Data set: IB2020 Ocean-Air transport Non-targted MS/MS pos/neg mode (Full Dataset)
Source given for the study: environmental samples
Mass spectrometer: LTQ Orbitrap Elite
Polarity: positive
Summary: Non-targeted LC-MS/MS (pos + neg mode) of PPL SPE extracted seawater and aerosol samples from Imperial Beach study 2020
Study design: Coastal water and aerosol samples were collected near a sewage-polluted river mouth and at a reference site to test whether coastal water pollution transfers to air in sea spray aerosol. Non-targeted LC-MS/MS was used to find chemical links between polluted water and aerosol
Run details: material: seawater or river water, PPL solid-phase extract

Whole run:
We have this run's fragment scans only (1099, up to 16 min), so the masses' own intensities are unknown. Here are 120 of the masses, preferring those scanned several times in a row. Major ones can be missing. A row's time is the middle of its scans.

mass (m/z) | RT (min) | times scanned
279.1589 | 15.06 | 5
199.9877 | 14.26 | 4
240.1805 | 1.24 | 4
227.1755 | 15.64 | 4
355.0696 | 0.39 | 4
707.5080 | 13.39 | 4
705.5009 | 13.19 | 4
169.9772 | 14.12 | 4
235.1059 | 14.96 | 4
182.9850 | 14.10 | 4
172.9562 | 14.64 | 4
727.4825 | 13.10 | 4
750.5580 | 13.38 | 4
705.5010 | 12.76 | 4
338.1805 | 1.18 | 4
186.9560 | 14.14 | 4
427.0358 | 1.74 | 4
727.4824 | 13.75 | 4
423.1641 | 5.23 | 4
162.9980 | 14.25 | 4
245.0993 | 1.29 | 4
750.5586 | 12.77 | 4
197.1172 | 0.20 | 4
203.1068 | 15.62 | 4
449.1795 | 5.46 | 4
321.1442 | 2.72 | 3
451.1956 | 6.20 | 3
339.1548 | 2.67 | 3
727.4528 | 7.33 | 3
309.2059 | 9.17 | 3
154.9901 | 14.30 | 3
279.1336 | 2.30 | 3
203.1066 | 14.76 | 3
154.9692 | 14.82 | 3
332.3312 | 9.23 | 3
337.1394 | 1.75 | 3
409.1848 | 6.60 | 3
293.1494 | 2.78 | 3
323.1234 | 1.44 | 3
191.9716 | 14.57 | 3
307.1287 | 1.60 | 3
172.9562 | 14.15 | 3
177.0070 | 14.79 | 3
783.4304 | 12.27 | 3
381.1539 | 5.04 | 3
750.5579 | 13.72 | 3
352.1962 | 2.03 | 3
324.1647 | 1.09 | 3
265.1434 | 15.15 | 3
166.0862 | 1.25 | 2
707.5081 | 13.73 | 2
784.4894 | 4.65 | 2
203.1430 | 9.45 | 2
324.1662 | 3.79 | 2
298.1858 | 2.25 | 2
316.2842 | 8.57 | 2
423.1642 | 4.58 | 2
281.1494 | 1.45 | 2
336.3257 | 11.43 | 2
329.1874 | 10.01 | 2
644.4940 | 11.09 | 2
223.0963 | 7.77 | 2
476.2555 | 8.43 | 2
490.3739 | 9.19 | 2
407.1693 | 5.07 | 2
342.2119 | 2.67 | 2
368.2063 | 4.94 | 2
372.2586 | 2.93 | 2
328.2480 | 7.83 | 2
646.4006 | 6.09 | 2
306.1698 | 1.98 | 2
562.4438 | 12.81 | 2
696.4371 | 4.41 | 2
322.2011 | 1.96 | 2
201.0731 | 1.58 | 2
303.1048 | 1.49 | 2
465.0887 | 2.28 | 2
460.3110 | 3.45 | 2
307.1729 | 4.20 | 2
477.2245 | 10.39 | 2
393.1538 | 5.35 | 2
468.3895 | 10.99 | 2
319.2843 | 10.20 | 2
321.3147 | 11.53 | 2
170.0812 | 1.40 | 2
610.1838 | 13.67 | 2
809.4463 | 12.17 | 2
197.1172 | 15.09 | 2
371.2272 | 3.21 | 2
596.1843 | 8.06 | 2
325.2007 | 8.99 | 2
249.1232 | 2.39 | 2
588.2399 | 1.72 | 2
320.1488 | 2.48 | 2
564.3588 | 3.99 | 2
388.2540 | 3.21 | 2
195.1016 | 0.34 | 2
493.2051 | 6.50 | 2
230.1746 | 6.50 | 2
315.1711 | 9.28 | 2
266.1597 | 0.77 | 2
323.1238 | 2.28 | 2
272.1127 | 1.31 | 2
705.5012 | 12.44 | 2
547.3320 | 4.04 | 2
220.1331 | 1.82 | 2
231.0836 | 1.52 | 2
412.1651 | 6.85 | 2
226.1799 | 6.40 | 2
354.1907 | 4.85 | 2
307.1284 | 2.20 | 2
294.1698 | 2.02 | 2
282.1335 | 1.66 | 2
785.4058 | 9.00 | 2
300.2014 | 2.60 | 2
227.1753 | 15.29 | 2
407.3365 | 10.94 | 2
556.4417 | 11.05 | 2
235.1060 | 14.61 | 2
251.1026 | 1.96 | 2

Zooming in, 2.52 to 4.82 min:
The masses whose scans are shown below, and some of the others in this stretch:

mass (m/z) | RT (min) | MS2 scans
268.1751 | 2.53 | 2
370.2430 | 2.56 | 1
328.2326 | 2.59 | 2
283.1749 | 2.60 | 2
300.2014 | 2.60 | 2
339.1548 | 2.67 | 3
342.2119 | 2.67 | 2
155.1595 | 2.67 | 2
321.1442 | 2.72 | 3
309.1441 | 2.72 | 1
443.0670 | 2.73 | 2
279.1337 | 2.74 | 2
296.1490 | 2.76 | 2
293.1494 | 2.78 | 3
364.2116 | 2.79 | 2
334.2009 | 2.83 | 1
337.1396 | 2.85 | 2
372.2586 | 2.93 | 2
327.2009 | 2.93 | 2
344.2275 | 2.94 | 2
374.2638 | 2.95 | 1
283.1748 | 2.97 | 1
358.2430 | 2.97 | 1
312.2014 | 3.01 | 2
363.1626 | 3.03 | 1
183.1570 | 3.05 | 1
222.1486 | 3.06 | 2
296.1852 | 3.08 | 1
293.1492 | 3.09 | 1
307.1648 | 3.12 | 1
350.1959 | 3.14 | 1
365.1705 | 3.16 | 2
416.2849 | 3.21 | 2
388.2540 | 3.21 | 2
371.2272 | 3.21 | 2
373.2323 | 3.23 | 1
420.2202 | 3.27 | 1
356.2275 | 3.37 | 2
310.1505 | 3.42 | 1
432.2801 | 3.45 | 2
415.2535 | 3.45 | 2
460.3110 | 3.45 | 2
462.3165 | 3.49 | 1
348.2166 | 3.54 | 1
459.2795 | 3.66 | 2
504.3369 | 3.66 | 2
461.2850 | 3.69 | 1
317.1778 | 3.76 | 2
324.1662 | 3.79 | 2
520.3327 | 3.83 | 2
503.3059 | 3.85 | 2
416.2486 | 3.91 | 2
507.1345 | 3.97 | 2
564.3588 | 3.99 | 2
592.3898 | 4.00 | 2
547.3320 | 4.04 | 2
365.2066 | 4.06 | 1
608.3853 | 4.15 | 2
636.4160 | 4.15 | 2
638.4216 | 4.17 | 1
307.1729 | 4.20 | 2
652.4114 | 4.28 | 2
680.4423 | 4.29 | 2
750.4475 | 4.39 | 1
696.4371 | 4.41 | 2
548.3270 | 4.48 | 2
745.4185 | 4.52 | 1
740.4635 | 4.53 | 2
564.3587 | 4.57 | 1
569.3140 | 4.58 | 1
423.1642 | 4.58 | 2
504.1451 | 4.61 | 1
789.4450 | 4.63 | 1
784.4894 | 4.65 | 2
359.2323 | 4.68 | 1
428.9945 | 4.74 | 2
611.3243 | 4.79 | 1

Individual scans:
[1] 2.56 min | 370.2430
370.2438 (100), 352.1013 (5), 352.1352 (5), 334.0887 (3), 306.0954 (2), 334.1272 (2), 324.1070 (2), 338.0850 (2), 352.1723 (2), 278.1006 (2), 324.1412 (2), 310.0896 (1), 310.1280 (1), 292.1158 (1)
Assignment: The ion is C16H36NO8+. A better scan would help confirm this.

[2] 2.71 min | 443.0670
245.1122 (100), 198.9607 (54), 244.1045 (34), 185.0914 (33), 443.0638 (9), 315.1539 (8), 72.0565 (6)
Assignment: Tentative formulas, best first: C18H20ClN2O7S+ 0.16.

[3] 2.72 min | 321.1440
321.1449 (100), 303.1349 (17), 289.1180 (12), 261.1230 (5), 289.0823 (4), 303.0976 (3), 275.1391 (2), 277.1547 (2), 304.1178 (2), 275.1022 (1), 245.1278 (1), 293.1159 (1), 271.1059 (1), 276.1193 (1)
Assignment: Tentative composition C16H21N2O5+. Another ion of the same compound would help confirm this.

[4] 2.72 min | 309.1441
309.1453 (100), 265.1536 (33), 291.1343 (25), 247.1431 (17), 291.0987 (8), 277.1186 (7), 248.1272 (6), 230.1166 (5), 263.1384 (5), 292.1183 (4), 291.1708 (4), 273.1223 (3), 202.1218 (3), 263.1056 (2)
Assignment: Neutral losses: CO2 to 265.1536, CH2O2 to 263.1384.

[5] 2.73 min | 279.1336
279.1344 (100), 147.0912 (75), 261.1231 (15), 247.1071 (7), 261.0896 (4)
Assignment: Neutral losses: H2O to 261.1231, C5H8O4 to 147.0912. Tentative formulas, best first: C14H19N2O4+ 0.96. If right, neutral C14H18N2O4, [M+H]+. If C14H19N2O4+: peaks explained: 261.1231 C14H17N2O3+, 247.1071 C13H15N2O3+, 147.0912 C9H11N2+.

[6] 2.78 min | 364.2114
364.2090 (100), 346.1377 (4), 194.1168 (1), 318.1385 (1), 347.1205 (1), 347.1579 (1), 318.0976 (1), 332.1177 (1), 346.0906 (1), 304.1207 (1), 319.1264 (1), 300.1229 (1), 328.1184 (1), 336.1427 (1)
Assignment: The ion is C20H30NO5+. A better scan would help confirm this.

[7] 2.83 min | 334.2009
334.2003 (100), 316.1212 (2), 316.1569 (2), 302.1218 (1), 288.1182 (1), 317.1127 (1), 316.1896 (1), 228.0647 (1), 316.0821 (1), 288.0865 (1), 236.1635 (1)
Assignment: Tentative composition C19H28NO4+. This spectrum alone may not be enough to confirm it.

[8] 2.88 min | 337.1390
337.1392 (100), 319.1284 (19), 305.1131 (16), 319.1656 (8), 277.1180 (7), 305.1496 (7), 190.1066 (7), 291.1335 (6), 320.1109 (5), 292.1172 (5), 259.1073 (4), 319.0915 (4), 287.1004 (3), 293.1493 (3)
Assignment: Tentative composition C16H21N2O6+.

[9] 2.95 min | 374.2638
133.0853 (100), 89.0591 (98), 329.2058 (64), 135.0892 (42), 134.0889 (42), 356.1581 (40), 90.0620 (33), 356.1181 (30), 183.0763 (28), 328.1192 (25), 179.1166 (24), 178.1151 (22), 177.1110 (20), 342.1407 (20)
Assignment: Neutral losses: C2H7N to 329.2058. By mass alone: 133.0853 C6H13O3+, 89.0591 C4H9O2+.

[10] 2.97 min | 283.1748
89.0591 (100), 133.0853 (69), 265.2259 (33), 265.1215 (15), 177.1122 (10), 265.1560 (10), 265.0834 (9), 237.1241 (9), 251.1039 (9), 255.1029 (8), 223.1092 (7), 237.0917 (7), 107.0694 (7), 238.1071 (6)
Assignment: By mass alone: 133.0853 C6H13O3+, 107.0694 C4H11O3+, 89.0591 C4H9O2+.

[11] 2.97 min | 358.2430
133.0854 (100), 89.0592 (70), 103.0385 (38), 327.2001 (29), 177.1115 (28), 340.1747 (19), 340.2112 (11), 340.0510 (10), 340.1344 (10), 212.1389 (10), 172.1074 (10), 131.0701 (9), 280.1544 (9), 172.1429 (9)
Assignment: Likely formula C15H32O8 ([M+NH4]+, ion C15H36NO8+). Likely class: Organooxygen compounds.
Peak formulas, by exact mass:
89.0592 C4H9O2+
103.0385 C4H7O3+
131.0701 C6H11O3+
133.0854 C6H13O3+
177.1115 C8H17O4+
327.2001 C14H31O8+ (CH5N lost)

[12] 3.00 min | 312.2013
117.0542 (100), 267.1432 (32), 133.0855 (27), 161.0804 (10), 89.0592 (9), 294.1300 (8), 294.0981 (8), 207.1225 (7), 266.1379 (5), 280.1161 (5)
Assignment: Likely formula C13H26O7 ([M+NH4]+, ion C13H30NO7+).
Peak formulas, by exact mass:
89.0592 C4H9O2+
117.0542 C5H9O3+
133.0855 C6H13O3+ (C7H17NO4 lost)
161.0804 C7H13O4+
207.1225 C9H19O5+ (C4H11NO2 lost)
267.1432 C11H23O7+ (C2H7N lost)
Structure candidates for C13H26O7 [M+NH4]+, most likely first:
CCOCCOCCOCCOCCOCC(=O)OC 0.08
CCOC(=O)CCOCCOCCOCCOCCO 0.07
not listed 0.85

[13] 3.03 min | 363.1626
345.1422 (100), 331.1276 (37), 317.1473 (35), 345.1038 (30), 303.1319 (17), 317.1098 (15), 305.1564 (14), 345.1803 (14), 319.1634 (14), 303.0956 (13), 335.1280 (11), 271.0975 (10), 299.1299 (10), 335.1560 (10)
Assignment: Reads as calcium adduct ion (CaC14H31N2O4S+).

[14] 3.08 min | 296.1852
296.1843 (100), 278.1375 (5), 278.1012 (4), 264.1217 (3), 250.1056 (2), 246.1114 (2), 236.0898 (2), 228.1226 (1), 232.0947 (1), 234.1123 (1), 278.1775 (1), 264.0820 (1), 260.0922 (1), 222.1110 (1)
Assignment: Neutral losses: C5H8 to 228.1226.

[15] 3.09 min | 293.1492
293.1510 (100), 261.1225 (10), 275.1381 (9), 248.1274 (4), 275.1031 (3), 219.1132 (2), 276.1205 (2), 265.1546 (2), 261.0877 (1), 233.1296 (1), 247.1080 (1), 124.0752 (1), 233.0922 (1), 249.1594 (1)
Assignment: Neutral losses: NH3 to 276.1205, H2O to 275.1381, CH4O to 261.1225, CH3NO to 248.1274. Tentative formulas, best first: C15H21N2O4+ 0.93. If right, neutral C15H20N2O4, [M+H]+. If C15H21N2O4+: assigned product ions: 275.1381 C15H19N2O3+, 261.1225 C14H17N2O3+, 249.1594 C14H21N2O2+, 248.1274 C14H18NO3+, 124.0752 C7H10NO+.

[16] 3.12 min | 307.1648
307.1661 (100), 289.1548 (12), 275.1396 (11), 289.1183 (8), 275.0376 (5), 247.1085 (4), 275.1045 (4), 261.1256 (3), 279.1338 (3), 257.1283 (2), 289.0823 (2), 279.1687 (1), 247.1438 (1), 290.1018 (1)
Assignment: Neutral losses: CO to 279.1687, C2H4O2 to 247.1438.

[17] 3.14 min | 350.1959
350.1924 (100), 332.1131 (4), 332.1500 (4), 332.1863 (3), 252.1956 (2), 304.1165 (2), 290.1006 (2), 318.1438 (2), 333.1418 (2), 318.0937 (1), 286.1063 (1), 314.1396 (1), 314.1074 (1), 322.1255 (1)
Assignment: Unknown.

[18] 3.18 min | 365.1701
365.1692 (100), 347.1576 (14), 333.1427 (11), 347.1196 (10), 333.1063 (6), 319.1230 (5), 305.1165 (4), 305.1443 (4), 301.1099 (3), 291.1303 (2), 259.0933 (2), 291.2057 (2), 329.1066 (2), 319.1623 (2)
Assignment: The ion is C18H25N2O6+. A better scan would help confirm this.

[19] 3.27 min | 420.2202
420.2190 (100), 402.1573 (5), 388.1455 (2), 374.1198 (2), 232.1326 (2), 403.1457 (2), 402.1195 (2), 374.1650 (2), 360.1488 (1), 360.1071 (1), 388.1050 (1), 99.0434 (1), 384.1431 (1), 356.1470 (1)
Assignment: The ion is C17H35NNaO9+. Another ion of the same compound would help confirm this.

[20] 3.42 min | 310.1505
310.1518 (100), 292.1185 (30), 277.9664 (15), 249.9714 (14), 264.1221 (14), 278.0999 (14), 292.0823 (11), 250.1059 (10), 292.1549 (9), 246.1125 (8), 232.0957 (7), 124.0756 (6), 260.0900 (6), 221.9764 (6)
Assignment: Unassigned.

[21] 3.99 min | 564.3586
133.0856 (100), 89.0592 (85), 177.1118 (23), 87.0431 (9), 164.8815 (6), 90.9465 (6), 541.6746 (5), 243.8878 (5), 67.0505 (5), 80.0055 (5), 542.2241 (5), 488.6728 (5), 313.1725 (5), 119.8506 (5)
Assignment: [M+NH4]+ of C24H50O13, probably dodecaethylene glycol, OCCOCCOCCOCCOCCOCCOCCOCCOCCOCCOCCOCCO. A better scan would help confirm this.
Peak formulas, by exact mass:
87.0431 C4H7O2+
89.0592 C4H9O2+ from *CCOCCO
133.0856 C6H13O3+ from *CCOCCOCCO
177.1118 C8H17O4+ from *CCOCCOCCOCCO
Structure candidates for C24H50O13 [M+NH4]+, most likely first:
dodecaethylene glycol, OCCOCCOCCOCCOCCOCCOCCOCCOCCOCCOCCOCCO 0.74
not listed 0.26

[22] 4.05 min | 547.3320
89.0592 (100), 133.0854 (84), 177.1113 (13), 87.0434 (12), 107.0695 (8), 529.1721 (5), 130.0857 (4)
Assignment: Elutes with scan 21, and together they fit one molecule, C24H50O13, as [M+NH4]+ there and [M+H]+ here. [M+H]+ of C24H50O13, probably dodecaethylene glycol, OCCOCCOCCOCCOCCOCCOCCOCCOCCOCCOCCOCCO.
Peak formulas, by exact mass:
87.0434 C4H7O2+
89.0592 C4H9O2+ from *CCOCCO
107.0695 C4H11O3+ from *OCCOCCO
133.0854 C6H13O3+ from *CCOCCOCCO
177.1113 C8H17O4+ from *CCOCCOCCOCCO
Structure candidates for C24H50O13 [M+H]+, most likely first:
dodecaethylene glycol, OCCOCCOCCOCCOCCOCCOCCOCCOCCOCCOCCOCCO 0.84
not listed 0.16

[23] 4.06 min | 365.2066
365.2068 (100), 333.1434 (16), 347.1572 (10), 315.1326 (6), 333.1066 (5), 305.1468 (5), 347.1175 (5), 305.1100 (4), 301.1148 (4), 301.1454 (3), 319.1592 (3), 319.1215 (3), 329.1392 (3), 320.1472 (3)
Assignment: Tentative composition C19H29N2O5+. Another ion of the same compound would help confirm this.

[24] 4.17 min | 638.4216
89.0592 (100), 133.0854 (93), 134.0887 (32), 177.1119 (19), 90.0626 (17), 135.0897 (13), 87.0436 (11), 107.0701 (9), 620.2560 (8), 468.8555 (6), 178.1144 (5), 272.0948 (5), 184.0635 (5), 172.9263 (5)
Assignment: By mass alone: 133.0854 C6H13O3+, 107.0701 C4H11O3+, 89.0592 C4H9O2+, 87.0436 C4H7O2+.

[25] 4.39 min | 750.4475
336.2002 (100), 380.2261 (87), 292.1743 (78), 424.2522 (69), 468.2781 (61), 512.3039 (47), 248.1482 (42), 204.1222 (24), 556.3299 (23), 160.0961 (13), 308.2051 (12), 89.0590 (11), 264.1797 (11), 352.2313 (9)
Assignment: By mass alone: 160.0961 C7H14NO3+, 89.0590 C4H9O2+. Tentative formulas, best first: C33H68NO17+ 0.48.

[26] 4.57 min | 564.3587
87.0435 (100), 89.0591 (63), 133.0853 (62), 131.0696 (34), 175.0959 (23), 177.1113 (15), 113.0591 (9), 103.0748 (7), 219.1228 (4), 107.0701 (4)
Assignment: [M+NH4]+ of C24H50O13, probably dodecaethylene glycol, OCCOCCOCCOCCOCCOCCOCCOCCOCCOCCOCCOCCO. Likely class: Organooxygen compounds.
Peak formulas, by exact mass:
87.0435 C4H7O2+
89.0591 C4H9O2+ from *CCOCCO
103.0748 C5H11O2+
107.0701 C4H11O3+ from *OCCOCCO
113.0591 C6H9O2+
131.0696 C6H11O3+
133.0853 C6H13O3+ from *CCOCCOCCO
175.0959 C8H15O4+
177.1113 C8H17O4+ from *CCOCCOCCOCCO
Structure candidates for C24H50O13 [M+NH4]+, most likely first:
dodecaethylene glycol, OCCOCCOCCOCCOCCOCCOCCOCCOCCOCCOCCOCCO 0.85
not listed 0.15

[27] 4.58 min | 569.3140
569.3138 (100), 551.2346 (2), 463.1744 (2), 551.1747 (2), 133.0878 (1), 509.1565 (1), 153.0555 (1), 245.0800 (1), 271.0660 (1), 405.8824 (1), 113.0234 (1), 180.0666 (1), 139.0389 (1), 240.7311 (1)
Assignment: Elutes with scan 26, and together they fit one molecule, C24H50O13, as [M+NH4]+ there and [M+Na]+ here. So this ion is probably C24H50NaO13+.

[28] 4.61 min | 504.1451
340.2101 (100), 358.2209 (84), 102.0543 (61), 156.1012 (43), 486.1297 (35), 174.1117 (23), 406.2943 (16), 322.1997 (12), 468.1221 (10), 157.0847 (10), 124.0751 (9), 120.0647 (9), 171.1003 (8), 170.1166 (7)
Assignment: Neutral losses: 2 H2O to 468.1221. By mass alone: 174.1117 C8H16NO3+, 171.1003 C9H15O3+, 170.1166 C9H16NO2+, 157.0847 C8H13O3+, 156.1012 C8H14NO2+, 124.0751 C7H10NO+, 120.0647 C4H10NO3+, 102.0543 C4H8NO2+.

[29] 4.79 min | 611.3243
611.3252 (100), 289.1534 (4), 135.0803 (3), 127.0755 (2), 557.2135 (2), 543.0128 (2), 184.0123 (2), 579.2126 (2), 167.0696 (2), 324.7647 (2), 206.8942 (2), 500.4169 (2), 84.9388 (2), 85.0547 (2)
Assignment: The ion is C26H52NaO14+. Another ion of the same compound would help confirm this.

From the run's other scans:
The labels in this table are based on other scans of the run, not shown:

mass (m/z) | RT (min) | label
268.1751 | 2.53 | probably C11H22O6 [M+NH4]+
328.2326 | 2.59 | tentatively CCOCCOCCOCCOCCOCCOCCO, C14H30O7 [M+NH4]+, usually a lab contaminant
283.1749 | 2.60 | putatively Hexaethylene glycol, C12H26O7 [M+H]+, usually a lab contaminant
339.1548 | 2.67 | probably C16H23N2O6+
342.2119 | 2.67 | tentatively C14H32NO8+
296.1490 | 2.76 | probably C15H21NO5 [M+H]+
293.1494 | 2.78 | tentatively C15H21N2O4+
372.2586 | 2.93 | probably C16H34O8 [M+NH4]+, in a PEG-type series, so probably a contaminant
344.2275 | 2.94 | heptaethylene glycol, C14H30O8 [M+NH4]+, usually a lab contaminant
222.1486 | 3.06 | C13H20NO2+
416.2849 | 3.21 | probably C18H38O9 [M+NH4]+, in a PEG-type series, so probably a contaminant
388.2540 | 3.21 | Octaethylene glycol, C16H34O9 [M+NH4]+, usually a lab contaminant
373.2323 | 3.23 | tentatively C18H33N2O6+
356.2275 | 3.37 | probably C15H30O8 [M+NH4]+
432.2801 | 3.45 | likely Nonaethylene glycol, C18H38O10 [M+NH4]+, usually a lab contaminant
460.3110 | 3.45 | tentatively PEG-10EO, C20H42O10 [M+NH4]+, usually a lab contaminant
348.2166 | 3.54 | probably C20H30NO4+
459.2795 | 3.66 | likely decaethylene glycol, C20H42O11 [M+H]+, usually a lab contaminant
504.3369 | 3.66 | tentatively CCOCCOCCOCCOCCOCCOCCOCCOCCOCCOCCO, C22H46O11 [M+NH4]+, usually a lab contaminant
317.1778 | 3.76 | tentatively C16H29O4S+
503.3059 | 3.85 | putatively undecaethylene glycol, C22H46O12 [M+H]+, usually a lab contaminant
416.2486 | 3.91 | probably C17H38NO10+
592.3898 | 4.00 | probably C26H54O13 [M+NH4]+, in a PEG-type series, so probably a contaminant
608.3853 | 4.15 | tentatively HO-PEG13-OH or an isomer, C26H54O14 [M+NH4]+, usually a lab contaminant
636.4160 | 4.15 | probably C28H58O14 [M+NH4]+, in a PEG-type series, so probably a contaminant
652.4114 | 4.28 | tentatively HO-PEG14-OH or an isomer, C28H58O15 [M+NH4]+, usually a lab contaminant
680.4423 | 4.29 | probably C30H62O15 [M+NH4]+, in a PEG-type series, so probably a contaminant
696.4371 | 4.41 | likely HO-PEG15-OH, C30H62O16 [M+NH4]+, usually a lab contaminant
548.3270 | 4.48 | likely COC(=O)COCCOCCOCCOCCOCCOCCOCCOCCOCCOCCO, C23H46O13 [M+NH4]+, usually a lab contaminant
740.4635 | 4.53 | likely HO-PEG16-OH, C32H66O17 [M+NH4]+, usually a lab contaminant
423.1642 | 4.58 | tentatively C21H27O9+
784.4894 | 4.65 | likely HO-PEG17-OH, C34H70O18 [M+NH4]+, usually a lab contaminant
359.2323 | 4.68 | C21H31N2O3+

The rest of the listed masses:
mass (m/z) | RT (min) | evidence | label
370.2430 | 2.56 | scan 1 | probably C16H36NO8+
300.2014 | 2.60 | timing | probably [M+NH4]+ of the molecule that gives 283.1749 (putatively Hexaethylene glycol), usually a lab contaminant
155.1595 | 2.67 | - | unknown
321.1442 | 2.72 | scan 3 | tentatively C16H21N2O5+
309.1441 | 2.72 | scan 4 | unknown
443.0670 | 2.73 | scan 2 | unknown
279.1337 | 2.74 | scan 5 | unknown
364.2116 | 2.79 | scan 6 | probably C20H30NO5+
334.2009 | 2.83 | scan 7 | tentatively C19H28NO4+
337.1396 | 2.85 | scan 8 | tentatively C16H21N2O6+
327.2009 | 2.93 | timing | probably [M+H]+ of the molecule that gives 344.2275 (heptaethylene glycol), usually a lab contaminant
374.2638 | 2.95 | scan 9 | unknown
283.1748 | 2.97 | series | probably a PEG-type polymer or detergent, in a series 44.026 Da apart in neutral mass
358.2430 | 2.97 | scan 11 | probably C15H32O8 [M+NH4]+
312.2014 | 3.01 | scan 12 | probably C13H26O7 [M+NH4]+
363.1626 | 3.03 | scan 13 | probably a calcium adduct ion
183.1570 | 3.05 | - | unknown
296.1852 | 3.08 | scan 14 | unknown
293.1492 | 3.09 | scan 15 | unknown
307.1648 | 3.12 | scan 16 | unknown
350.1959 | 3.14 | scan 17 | unknown
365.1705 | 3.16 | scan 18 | probably C18H25N2O6+
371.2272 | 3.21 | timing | probably [M+H]+ of the molecule that gives 388.2540 (Octaethylene glycol), usually a lab contaminant
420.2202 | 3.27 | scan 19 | probably C17H35NNaO9+
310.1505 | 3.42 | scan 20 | unknown
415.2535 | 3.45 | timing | probably [M+H]+ of the molecule that gives 432.2801 (likely Nonaethylene glycol), usually a lab contaminant
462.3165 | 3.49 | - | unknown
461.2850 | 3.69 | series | probably a PEG-type polymer or detergent, in a series 44.026 Da apart in neutral mass
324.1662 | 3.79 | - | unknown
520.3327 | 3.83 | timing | probably [M+NH4]+ of the molecule that gives 503.3059 (putatively undecaethylene glycol), usually a lab contaminant
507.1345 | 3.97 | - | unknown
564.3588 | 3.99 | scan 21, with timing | probably [M+NH4]+ of the molecule that gives 547.3320 (likely dodecaethylene glycol), usually a lab contaminant
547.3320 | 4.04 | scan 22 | likely dodecaethylene glycol, C24H50O13 [M+H]+, usually a lab contaminant
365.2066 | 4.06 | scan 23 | tentatively C19H29N2O5+
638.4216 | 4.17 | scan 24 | unknown
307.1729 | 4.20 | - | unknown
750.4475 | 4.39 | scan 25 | unknown
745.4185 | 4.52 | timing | probably [M+Na]+ of the molecule that gives 740.4635 (likely HO-PEG16-OH), usually a lab contaminant
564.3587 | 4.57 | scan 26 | likely dodecaethylene glycol, C24H50O13 [M+NH4]+, usually a lab contaminant
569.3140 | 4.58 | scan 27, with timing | probably [M+Na]+ of the molecule that gives 564.3587 (likely dodecaethylene glycol), usually a lab contaminant
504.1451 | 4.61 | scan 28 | unknown
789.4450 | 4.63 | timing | probably [M+Na]+ of the molecule that gives 784.4894 (likely HO-PEG17-OH), usually a lab contaminant
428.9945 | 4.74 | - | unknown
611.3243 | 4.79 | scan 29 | probably C26H52NaO14+

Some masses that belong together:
- At 2.60 min, 2 masses probably come from one molecule, putatively Hexaethylene glycol (C12H26O7), usually a lab contaminant: 283.1749 [M+H]+ and 300.2014 [M+NH4]+.
- At 2.94 min, 2 masses probably come from one molecule, heptaethylene glycol (C14H30O8), usually a lab contaminant: 344.2275 [M+NH4]+ and 327.2009 [M+H]+.
- At 3.21 min, 2 masses probably come from one molecule, Octaethylene glycol (C16H34O9), usually a lab contaminant: 388.2540 [M+NH4]+ and 371.2272 [M+H]+.
- At 3.45 min, 2 masses probably come from one molecule, likely Nonaethylene glycol (C18H38O10), usually a lab contaminant: 432.2801 [M+NH4]+ and 415.2535 [M+H]+.
- At 3.85 min, 2 masses probably come from one molecule, putatively undecaethylene glycol (C22H46O12), usually a lab contaminant: 503.3059 [M+H]+ and 520.3327 [M+NH4]+.
- At 4.04 min, 2 masses probably come from one molecule, likely dodecaethylene glycol (C24H50O13), usually a lab contaminant: 547.3320 [M+H]+ and 564.3588 [M+NH4]+.
- At 4.53 min, 2 masses probably come from one molecule, likely HO-PEG16-OH (C32H66O17), usually a lab contaminant: 740.4635 [M+NH4]+ and 745.4185 [M+Na]+.
- At 4.57 min, 2 masses probably come from one molecule, likely dodecaethylene glycol (C24H50O13), usually a lab contaminant: 564.3587 [M+NH4]+ and 569.3140 [M+Na]+.
- At 4.65 min, 2 masses probably come from one molecule, likely HO-PEG17-OH (C34H70O18), usually a lab contaminant: 784.4894 [M+NH4]+ and 789.4450 [M+Na]+.